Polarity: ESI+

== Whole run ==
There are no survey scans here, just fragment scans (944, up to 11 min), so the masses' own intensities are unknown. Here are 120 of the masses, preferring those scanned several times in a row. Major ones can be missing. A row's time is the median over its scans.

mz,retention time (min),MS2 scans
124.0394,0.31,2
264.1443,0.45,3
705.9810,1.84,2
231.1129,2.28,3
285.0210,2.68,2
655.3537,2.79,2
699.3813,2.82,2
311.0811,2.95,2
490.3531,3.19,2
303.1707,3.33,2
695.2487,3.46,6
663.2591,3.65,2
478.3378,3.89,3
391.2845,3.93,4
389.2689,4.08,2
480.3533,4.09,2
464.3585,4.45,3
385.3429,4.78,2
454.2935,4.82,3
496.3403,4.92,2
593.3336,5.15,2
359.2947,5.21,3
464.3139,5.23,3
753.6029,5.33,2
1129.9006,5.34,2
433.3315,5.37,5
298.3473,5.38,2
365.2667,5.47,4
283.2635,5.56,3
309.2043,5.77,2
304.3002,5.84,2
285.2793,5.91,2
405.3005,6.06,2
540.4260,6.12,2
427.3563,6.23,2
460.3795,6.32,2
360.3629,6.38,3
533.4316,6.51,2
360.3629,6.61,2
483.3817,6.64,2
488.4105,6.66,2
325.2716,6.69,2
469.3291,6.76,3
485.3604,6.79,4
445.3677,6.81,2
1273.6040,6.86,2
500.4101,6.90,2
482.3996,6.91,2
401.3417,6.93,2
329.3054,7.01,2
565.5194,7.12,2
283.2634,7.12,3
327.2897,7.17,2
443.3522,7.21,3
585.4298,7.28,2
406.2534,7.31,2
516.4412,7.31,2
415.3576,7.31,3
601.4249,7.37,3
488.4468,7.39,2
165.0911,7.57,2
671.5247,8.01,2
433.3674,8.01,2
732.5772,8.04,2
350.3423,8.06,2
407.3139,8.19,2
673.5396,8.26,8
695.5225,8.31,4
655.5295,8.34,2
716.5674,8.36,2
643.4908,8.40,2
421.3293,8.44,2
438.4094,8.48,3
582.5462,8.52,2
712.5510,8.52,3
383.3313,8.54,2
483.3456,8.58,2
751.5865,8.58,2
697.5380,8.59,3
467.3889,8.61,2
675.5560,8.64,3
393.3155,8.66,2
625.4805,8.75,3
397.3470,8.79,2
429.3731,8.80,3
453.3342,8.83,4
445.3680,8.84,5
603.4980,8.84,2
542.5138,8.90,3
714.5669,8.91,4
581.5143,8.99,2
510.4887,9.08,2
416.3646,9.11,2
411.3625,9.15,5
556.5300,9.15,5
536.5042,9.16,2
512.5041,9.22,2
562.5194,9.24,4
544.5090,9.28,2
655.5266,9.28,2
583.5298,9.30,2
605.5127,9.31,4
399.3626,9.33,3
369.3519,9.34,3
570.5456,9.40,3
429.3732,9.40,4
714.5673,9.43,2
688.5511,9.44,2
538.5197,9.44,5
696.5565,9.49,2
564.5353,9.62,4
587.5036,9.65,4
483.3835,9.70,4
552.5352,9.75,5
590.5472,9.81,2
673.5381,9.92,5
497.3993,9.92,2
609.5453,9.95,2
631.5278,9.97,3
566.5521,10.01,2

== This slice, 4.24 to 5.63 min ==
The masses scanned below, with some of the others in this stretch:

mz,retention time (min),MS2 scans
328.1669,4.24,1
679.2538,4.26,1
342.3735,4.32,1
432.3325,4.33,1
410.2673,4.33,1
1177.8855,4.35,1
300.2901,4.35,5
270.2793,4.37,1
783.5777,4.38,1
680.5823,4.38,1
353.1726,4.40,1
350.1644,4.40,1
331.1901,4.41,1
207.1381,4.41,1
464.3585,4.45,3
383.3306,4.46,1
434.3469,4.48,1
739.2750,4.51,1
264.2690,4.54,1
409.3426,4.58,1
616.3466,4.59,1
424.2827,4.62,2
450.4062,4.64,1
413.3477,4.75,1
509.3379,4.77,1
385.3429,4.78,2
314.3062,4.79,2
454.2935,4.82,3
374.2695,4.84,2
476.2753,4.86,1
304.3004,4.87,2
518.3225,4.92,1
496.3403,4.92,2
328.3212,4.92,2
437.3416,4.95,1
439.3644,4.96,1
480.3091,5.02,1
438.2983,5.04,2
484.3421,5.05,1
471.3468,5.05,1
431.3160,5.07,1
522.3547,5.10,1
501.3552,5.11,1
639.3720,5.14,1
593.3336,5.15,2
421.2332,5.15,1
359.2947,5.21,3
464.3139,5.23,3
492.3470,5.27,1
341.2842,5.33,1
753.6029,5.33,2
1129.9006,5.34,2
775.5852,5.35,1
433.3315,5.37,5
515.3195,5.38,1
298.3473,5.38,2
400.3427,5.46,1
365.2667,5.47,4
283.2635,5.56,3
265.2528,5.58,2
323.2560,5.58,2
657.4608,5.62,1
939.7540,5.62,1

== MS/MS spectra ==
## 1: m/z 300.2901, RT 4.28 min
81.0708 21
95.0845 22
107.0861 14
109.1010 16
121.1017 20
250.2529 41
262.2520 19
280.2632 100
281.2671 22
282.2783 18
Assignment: Composition C18H38NO2+; not identified further. Confidence 1.00.
Assigned peaks: 81.0708 = C6H9+ | 107.0861 = C8H11+ | 109.1010 = C8H13+ | 121.1017 = C9H13+ | 250.2529 = C17H32N+ | 282.2783 = C18H36NO+ (H2O lost)

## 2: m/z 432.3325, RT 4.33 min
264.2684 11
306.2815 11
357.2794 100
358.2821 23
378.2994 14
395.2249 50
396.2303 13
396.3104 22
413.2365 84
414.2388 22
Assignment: Losses from the precursor: 2 H2O to 396.3104.

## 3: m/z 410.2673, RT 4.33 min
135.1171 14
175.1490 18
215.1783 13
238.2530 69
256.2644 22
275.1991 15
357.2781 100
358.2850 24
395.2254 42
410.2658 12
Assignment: Low-mass fragments fit 135.1171 C10H15+.

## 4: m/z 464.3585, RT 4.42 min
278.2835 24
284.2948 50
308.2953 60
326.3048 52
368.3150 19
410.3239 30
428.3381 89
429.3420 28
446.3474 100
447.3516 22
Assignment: Ion C24H50NO7+, likely [M+H]+ of C24H49NO7; structure open. This scan alone may not settle the call. Confidence 0.83.
Assigned peaks: 284.2948 = C18H38NO+ | 326.3048 = C20H40NO2+ | 428.3381 = C24H46NO5+ (2 H2O lost) | 446.3474 = C24H48NO6+ (H2O lost)
Structure candidates for C24H49NO7 [M+H]+, most likely first: CCCCCCCCCCCCCCCC(O)C(N)C(O)C1OC(CO)C(O)C(O)C1O 25% | something else 75%

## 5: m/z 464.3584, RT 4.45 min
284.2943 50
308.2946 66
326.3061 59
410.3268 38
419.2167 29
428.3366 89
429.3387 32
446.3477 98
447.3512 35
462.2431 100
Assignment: Ion C24H50NO7+, likely [M+H]+ of C24H49NO7; structure open. Confidence 0.84.
Assigned peaks: 284.2943 = C18H38NO+ | 326.3061 = C20H40NO2+ | 410.3268 = C24H44NO4+ (3 H2O lost) | 428.3366 = C24H46NO5+ (2 H2O lost) | 446.3477 = C24H48NO6+ (H2O lost)
Structure candidates for C24H49NO7 [M+H]+, most likely first: CCCCCCCCCCCCCCCC(O)C(N)C(O)C1OC(CO)C(O)C(O)C1O 31% | CCCCCCCCCCCCCCCC(O)C(CO)NC(C=O)C(O)C(O)C(O)CO (in silico) 3% | something else 66%

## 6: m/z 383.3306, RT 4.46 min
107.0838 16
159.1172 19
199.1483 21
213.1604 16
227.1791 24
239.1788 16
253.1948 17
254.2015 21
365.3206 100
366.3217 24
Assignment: Ion C27H43O+, likely [M+H-2H2O]+ of C27H46O3; structure open. Confidence 0.89. Class: Steroids and steroid derivatives.
Assigned peaks: 159.1172 = C12H15+ | 199.1483 = C15H19+ | 227.1791 = C17H23+ | 239.1788 = C18H23+ | 253.1948 = C19H25+ | 365.3206 = C27H41+ (H2O lost)

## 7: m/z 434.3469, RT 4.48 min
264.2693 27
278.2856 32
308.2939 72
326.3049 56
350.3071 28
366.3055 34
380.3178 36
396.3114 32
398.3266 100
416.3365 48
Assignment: Losses from the precursor: H2O to 416.3365, 2 H2O to 398.3266.

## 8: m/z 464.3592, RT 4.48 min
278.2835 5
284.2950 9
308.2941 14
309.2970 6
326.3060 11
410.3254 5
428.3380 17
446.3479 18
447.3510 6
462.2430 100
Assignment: Losses from the precursor: H2O to 446.3479, 2 H2O to 428.3380.

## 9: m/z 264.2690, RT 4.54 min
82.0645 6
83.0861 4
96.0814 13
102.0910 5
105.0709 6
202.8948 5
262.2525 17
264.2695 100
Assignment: Tentative composition C18H34N+. Confidence 0.90.
Assigned peaks: 82.0645 = C5H8N+ | 83.0861 = C6H11+ | 96.0814 = C6H10N+ | 105.0709 = C8H9+ | 264.2695 = precursor

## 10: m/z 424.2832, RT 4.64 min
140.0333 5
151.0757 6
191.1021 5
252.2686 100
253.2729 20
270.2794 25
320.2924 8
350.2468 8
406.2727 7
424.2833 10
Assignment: Ion C20H43NO6P+, likely [M+H]+ of C20H42NO6P; structure open. Confidence 0.87. Class: Glycerophospholipids.
Assigned peaks: 140.0333 = C6H6NO3+ | 151.0757 = C9H11O2+ | 252.2686 = C17H34N+ | 270.2794 = C17H36NO+ | 406.2727 = C20H41NO5P+ (H2O lost) | 424.2833 = precursor

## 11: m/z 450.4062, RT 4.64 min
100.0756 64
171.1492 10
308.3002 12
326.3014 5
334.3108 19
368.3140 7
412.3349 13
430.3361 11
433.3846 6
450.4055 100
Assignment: Low-mass fragments fit 171.1492 C9H19N2O+, 100.0756 C5H10NO+. Candidate ion formulas, none certain: C27H52N3O2+ 0.36.

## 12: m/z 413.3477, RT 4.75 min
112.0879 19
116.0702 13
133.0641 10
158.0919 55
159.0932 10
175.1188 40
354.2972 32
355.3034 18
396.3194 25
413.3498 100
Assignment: [M+H]+ of C22H44N4O3; a weak lead is C16:0 N-Acyl Arginine, CCCCCCCCCCCCCCCC(=O)NC(CCCN=C(N)N)C(=O)O or something close to it. Confidence 0.67. Class: Carboxylic acids and derivatives.
Assigned peaks: 116.0702 = C5H10NO2+ | 133.0641 = C9H9O+ | 158.0919 = C6H12N3O2+ | 175.1188 = C6H15N4O2+ | 413.3498 = precursor

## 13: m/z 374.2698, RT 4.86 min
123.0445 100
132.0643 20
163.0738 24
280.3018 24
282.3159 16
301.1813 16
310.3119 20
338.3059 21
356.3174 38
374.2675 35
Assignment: Composition C23H36NO3+; not identified further. This scan alone may not settle the call.

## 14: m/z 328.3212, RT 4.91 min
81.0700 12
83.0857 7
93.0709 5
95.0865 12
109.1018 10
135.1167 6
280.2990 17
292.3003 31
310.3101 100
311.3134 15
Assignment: Ion C20H42NO2+, likely [M+H]+ of C20H41NO2; structure open. Confidence 0.94. Class: Organooxygen compounds.
Assigned peaks: 81.0700 = C6H9+ | 83.0857 = C6H11+ | 93.0709 = C7H9+ | 95.0865 = C7H11+ | 109.1018 = C8H13+ | 135.1167 = C10H15+ | 280.2990 = C19H38N+ (CH4O2 lost) | 292.3003 = C20H38N+ (2 H2O lost) | 310.3101 = C20H40NO+ (H2O lost)

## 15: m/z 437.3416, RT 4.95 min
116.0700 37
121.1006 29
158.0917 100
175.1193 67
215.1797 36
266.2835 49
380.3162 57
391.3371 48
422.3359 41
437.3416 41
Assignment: Composition C30H45O2+; not identified further.

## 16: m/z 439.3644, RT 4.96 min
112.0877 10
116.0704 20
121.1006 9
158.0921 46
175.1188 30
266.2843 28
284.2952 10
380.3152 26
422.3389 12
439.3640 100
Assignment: Probably FA 18:1 amide of arginine, C24H46N4O3, as [M+H]+. Confidence 0.78.
Assigned peaks: 112.0877 = C5H10N3+ | 116.0704 = C5H10NO2+ | 121.1006 = C9H13+ | 158.0921 = C6H12N3O2+ | 175.1188 = C6H15N4O2+ | 266.2843 = C18H36N+ | 284.2952 = C18H38NO+ | 380.3152 = C23H42NO3+ (CH5N3 lost) | 422.3389 = C24H44N3O3+ (NH3 lost) | 439.3640 = precursor

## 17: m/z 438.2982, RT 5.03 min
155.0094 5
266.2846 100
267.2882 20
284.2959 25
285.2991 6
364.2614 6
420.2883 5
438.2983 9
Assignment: LPE O-16:1, C21H44NO6P, [M+H]+ (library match). Belongs to ether lysophosphatidylethanolamine.
Assigned peaks: 266.2846 = C18H36N+ | 284.2959 = C18H38NO+ | 364.2614 = C18H39NO4P+ (C3H6O2 lost) | 420.2883 = C21H43NO5P+ (H2O lost) | 438.2983 = precursor

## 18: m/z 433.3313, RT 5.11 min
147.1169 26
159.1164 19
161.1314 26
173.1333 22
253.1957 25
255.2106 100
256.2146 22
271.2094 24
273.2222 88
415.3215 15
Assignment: Ion C27H45O4+, likely [M+H]+ of C27H44O4; structure open. Confidence 0.94.
Assigned peaks: 147.1169 = C11H15+ | 159.1164 = C12H15+ | 173.1333 = C13H17+ | 255.2106 = C19H27+ | 273.2222 = C19H29O+ | 415.3215 = C27H43O3+ (H2O lost)

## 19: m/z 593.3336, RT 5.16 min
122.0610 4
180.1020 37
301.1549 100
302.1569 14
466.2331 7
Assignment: Ion C33H45N4O6+, likely [M+H]+ of C33H44N4O6; structure open. Confidence 0.97. Class: Tetrapyrroles and derivatives.
Assigned peaks: 122.0610 = C7H8NO+ | 180.1020 = C10H14NO2+ | 301.1549 = C17H21N2O3+ | 466.2331 = C26H32N3O5+
Structure candidates for C33H44N4O6 [M+H]+, most likely first: Urobilinogen, CCC1=C(C)C(Cc2[nH]c(Cc3[nH]c(CC4NC(=O)C(C)=C4CC)c(C)c3CCC(=O)O)c(CCC(=O)O)c2C)NC1=O 45% | something else 55%

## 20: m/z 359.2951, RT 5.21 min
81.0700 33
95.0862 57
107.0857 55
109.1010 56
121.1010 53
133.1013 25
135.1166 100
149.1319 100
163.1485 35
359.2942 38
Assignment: [M+H-H2O]+ of C24H40O3; best candidate, uncertain: Lithocholic acid, CC(CCC(=O)O)C1CCC2C3CCC4CC(O)CCC4(C)C3CCC12C. Confidence 0.60. Class: Steroids and steroid derivatives.
Assigned peaks: 81.0700 = C6H9+ | 95.0862 = C7H11+ | 107.0857 = C8H11+ | 109.1010 = C8H13+ | 121.1010 = C9H13+ | 133.1013 = C10H13+ | 135.1166 = C10H15+ | 149.1319 = C11H17+ | 163.1485 = C12H19+ | 359.2942 = precursor
Structure candidates for C24H40O3 [M+H-H2O]+, most likely first: Lithocholic acid, CC(CCC(=O)O)C1CCC2C3CCC4CC(O)CCC4(C)C3CCC12C 60% | CC(CCC(=O)O)C1CCC2C3CCC4CCCC(O)C4(C)C3CCC12C 4% | 7alpha-Hydroxy-5beta-cholan-24-oic Acid, CC(CCC(=O)O)C1CCC2C3C(O)CC4CCCCC4(C)C3CCC12C 3% | something else 33%

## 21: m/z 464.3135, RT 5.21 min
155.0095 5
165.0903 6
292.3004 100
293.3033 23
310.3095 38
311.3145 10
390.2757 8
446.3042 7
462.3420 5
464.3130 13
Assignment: Ion C23H47NO6P+, likely [M+H]+ of C23H46NO6P; structure open. Confidence 0.96. Class: Glycerophospholipids.
Assigned peaks: 155.0095 = C3H8O5P+ | 165.0903 = C10H13O2+ | 292.3004 = C20H38N+ | 446.3042 = C23H45NO5P+ (H2O lost) | 464.3130 = precursor
Structure candidates for C23H46NO6P [M+H]+, most likely first: CCCCCC=CCC=CCCCCCCCCNCCOP(=O)(O)OCC(O)CO (in silico) 14% | something else 86%

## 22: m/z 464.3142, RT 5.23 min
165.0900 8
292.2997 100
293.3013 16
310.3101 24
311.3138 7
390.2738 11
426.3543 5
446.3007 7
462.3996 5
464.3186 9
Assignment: [M+H]+ of LPE O-18:2, C23H46NO6P. This scan alone may not settle the call. Confidence 0.91.
Assigned peaks: 292.2997 = C20H38N+ | 310.3101 = C20H40NO+ | 464.3186 = precursor

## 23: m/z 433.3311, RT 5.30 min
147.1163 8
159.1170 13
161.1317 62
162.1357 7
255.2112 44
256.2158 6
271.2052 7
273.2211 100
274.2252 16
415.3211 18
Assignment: Ion C27H45O4+, likely [M+H]+ of C27H44O4; structure open. Confidence 0.95.
Assigned peaks: 147.1163 = C11H15+ | 159.1170 = C12H15+ | 161.1317 = C12H17+ | 255.2112 = C19H27+ | 271.2052 = C19H27O+ | 273.2211 = C19H29O+ | 415.3211 = C27H43O3+ (H2O lost)

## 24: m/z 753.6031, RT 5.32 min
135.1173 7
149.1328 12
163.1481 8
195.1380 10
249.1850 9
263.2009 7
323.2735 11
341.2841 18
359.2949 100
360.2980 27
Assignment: Composition C48H81O6+; not identified further. Confidence 1.00. Class: Steroids and steroid derivatives.
Assigned peaks: 135.1173 = C10H15+ | 149.1328 = C11H17+ | 163.1481 = C12H19+ | 195.1380 = C12H19O2+ | 249.1850 = C16H25O2+ | 263.2009 = C17H27O2+ | 323.2735 = C24H35+ | 341.2841 = C24H37O+ | 359.2949 = C24H39O2+

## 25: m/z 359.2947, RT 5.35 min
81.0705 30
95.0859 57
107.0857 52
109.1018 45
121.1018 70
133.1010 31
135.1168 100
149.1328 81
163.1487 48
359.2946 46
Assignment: [M+H-H2O]+ of C24H40O3; best candidate, uncertain: Lithocholic acid, CC(CCC(=O)O)C1CCC2C3CCC4CC(O)CCC4(C)C3CCC12C. Confidence 0.60. Class: Steroids and steroid derivatives.
Assigned peaks: 81.0705 = C6H9+ | 95.0859 = C7H11+ | 107.0857 = C8H11+ | 109.1018 = C8H13+ | 121.1018 = C9H13+ | 133.1010 = C10H13+ | 135.1168 = C10H15+ | 149.1328 = C11H17+ | 163.1487 = C12H19+ | 359.2946 = precursor
Structure candidates for C24H40O3 [M+H-H2O]+, most likely first: Lithocholic acid, CC(CCC(=O)O)C1CCC2C3CCC4CC(O)CCC4(C)C3CCC12C 60% | CC(CCC(=O)O)C1CCC2C3CCC4CCCC(O)C4(C)C3CCC12C 4% | 7alpha-Hydroxy-5beta-cholan-24-oic Acid, CC(CCC(=O)O)C1CCC2C3C(O)CC4CCCCC4(C)C3CCC12C 3% | something else 33%

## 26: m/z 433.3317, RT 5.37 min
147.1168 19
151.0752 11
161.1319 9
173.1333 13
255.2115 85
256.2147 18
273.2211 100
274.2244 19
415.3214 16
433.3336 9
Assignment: [M+H]+ of C27H44O4; a weak lead is Barbourgenin, CC1C2C(CC3C4CCC5CC(O)CCC5(C)C4CCC32C)OC12CCC(CO)CO2 or something close to it. Confidence 0.50.
Assigned peaks: 147.1168 = C11H15+ | 151.0752 = C9H11O2+ | 161.1319 = C12H17+ | 173.1333 = C13H17+ | 255.2115 = C19H27+ | 273.2211 = C19H29O+ | 415.3214 = C27H43O3+ (H2O lost) | 433.3336 = precursor

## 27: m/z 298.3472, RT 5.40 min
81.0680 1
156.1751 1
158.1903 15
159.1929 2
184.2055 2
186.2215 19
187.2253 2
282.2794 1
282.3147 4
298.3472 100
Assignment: Composition C20H44N+; not identified further. Confidence 1.00. Class: Organonitrogen compounds.
Assigned peaks: 156.1751 = C10H22N+ | 158.1903 = C10H24N+ | 184.2055 = C12H26N+ | 186.2215 = C12H28N+ | 282.3147 = C19H40N+ (CH4 lost) | 298.3472 = precursor

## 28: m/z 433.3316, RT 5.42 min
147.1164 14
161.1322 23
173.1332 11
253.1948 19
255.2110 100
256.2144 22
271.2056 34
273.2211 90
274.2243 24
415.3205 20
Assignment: Ion C27H45O4+, likely [M+H]+ of C27H44O4; structure open. Confidence 0.96.
Assigned peaks: 147.1164 = C11H15+ | 161.1322 = C12H17+ | 173.1332 = C13H17+ | 255.2110 = C19H27+ | 271.2056 = C19H27O+ | 273.2211 = C19H29O+ | 415.3205 = C27H43O3+ (H2O lost)

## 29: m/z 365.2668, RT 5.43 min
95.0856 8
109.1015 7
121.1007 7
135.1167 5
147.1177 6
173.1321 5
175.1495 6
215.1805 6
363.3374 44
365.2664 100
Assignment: Low-mass fragments fit 173.1321 C13H17+, 135.1167 C10H15+, 109.1015 C8H13+, 95.0856 C7H11+.

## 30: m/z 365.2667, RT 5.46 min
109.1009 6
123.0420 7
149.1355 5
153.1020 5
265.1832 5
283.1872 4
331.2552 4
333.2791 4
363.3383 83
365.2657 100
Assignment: Low-mass fragments fit 153.1020 C8H13N2O+, 109.1009 C8H13+.

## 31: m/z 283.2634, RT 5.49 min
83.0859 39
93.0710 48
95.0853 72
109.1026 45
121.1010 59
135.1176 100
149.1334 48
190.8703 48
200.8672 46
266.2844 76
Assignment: Composition C18H35O2+; not identified further.

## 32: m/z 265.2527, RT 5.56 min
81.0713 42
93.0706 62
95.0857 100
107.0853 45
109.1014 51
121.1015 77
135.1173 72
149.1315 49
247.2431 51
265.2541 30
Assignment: Composition C18H33O+; not identified further. Confidence 1.00.
Assigned peaks: 93.0706 = C7H9+ | 95.0857 = C7H11+ | 107.0853 = C8H11+ | 109.1014 = C8H13+ | 121.1015 = C9H13+ | 135.1173 = C10H15+ | 265.2541 = precursor

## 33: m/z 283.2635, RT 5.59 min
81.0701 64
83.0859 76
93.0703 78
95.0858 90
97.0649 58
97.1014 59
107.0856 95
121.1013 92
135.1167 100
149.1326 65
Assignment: Composition C18H35O2+; not identified further. Confidence 1.00. Class: Fatty Acyls.
Assigned peaks: 81.0701 = C6H9+ | 83.0859 = C6H11+ | 93.0703 = C7H9+ | 95.0858 = C7H11+ | 97.0649 = C6H9O+ | 97.1014 = C7H13+ | 107.0856 = C8H11+ | 121.1013 = C9H13+ | 135.1167 = C10H15+ | 149.1326 = C11H17+

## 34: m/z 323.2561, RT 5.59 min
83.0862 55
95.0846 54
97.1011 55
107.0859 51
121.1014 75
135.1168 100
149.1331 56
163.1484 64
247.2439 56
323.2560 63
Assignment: Tentative composition C18H36NaO3+. Confidence 0.75.
Assigned peaks: 83.0862 = C6H11+ | 95.0846 = C7H11+ | 97.1011 = C7H13+ | 107.0859 = C8H11+ | 121.1014 = C9H13+ | 135.1168 = C10H15+ | 149.1331 = C11H17+ | 163.1484 = C12H19+ | 323.2560 = precursor
Structure candidates for C18H36O3 [M+Na]+, most likely first: 18-hydroxyoctadecanoic acid, O=C(O)CCCCCCCCCCCCCCCCCO 24% | 10(S)-Hydroxyoctadecanoic acid, CCCCCCCCC(O)CCCCCCCCC(=O)O 11% | 9-hydroxy-octadecanoate, CCCCCCCCCC(O)CCCCCCCC(=O)O 4% | 11-Hydroxystearic acid, CCCCCCCC(O)CCCCCCCCCC(=O)O 4% | something else 57%

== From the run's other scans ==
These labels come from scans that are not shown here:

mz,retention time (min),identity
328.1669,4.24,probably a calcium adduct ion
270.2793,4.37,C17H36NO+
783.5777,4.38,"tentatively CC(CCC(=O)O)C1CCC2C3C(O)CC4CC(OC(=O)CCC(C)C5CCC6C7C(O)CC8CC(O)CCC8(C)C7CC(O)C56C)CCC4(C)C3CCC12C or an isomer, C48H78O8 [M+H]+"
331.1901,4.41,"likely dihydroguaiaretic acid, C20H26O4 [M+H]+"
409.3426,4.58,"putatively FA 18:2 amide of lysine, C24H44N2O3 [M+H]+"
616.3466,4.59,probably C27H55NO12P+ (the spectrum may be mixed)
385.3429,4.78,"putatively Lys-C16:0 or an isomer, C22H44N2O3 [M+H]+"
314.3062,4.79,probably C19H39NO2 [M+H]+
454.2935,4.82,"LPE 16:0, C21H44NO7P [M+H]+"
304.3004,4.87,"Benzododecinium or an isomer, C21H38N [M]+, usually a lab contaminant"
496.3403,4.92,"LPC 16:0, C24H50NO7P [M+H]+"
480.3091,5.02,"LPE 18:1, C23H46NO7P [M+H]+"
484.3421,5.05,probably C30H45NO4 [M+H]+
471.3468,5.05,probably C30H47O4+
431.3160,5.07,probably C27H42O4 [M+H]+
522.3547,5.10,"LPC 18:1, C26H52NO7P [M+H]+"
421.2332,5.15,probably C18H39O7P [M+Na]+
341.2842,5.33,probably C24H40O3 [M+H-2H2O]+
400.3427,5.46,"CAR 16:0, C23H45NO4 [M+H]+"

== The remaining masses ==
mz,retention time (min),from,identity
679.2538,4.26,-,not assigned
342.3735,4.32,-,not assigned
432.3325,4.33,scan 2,not assigned
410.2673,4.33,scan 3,not assigned
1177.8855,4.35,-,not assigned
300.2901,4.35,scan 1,C18H38NO2+
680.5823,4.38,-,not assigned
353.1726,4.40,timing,probably [M+Na]+ of the molecule that gives 331.1901 (likely dihydroguaiaretic acid)
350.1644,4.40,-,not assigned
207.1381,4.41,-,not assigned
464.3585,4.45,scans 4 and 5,probably C24H49NO7 [M+H]+
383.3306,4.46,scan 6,probably C27H46O3 [M+H-2H2O]+
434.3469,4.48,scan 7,not assigned
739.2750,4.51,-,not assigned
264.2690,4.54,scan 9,tentatively C18H34N+
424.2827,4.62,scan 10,probably C20H42NO6P [M+H]+
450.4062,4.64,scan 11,not assigned
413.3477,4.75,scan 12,"tentatively C16:0 N-Acyl Arginine or an isomer, C22H44N4O3 [M+H]+"
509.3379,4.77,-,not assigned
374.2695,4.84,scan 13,probably C23H36NO3+
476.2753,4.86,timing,probably [M+Na]+ of the molecule that gives 454.2935 (LPE 16:0)
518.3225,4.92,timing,probably [M+Na]+ of the molecule that gives 496.3403 (LPC 16:0)
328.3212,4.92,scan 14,probably C20H41NO2 [M+H]+
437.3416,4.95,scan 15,probably C30H45O2+
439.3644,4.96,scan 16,"likely FA 18:1 amide of arginine, C24H46N4O3 [M+H]+"
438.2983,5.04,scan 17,"putatively LPE O-16:1, C21H44NO6P [M+H]+"
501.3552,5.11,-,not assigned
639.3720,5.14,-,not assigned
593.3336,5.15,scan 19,probably C33H44N4O6 [M+H]+
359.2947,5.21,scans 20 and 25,"tentatively Lithocholic acid, C24H40O3 [M+H-H2O]+"
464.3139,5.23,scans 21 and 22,"likely LPE O-18:2, C23H46NO6P [M+H]+"
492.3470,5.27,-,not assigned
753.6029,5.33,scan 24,C48H81O6+
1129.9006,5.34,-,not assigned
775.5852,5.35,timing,probably [2M+Na]+ of the molecule that gives 341.2842 (C24H40O3)
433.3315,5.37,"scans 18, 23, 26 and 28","tentatively Barbourgenin or an isomer, C27H44O4 [M+H]+"
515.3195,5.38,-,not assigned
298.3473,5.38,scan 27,C20H44N+
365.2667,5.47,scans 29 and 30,not assigned
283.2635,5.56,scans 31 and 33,probably C18H35O2+
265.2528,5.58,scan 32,C18H33O+
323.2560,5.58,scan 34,tentatively C18H36NaO3+
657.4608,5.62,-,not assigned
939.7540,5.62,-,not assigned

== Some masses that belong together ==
- At 4.41 min, 2 masses probably come from one molecule, likely dihydroguaiaretic acid (C20H26O4): 331.1901 [M+H]+ and 353.1726 [M+Na]+.
- At 4.82 min, 2 masses probably come from one molecule, LPE 16:0 (C21H44NO7P): 454.2935 [M+H]+ and 476.2753 [M+Na]+.
- At 4.92 min, 2 masses probably come from one molecule, LPC 16:0 (C24H50NO7P): 496.3403 [M+H]+ and 518.3225 [M+Na]+.
- At 5.33 min, 2 masses probably come from one molecule, C24H40O3: 341.2842 [M+H-2H2O]+ and 775.5852 [2M+Na]+.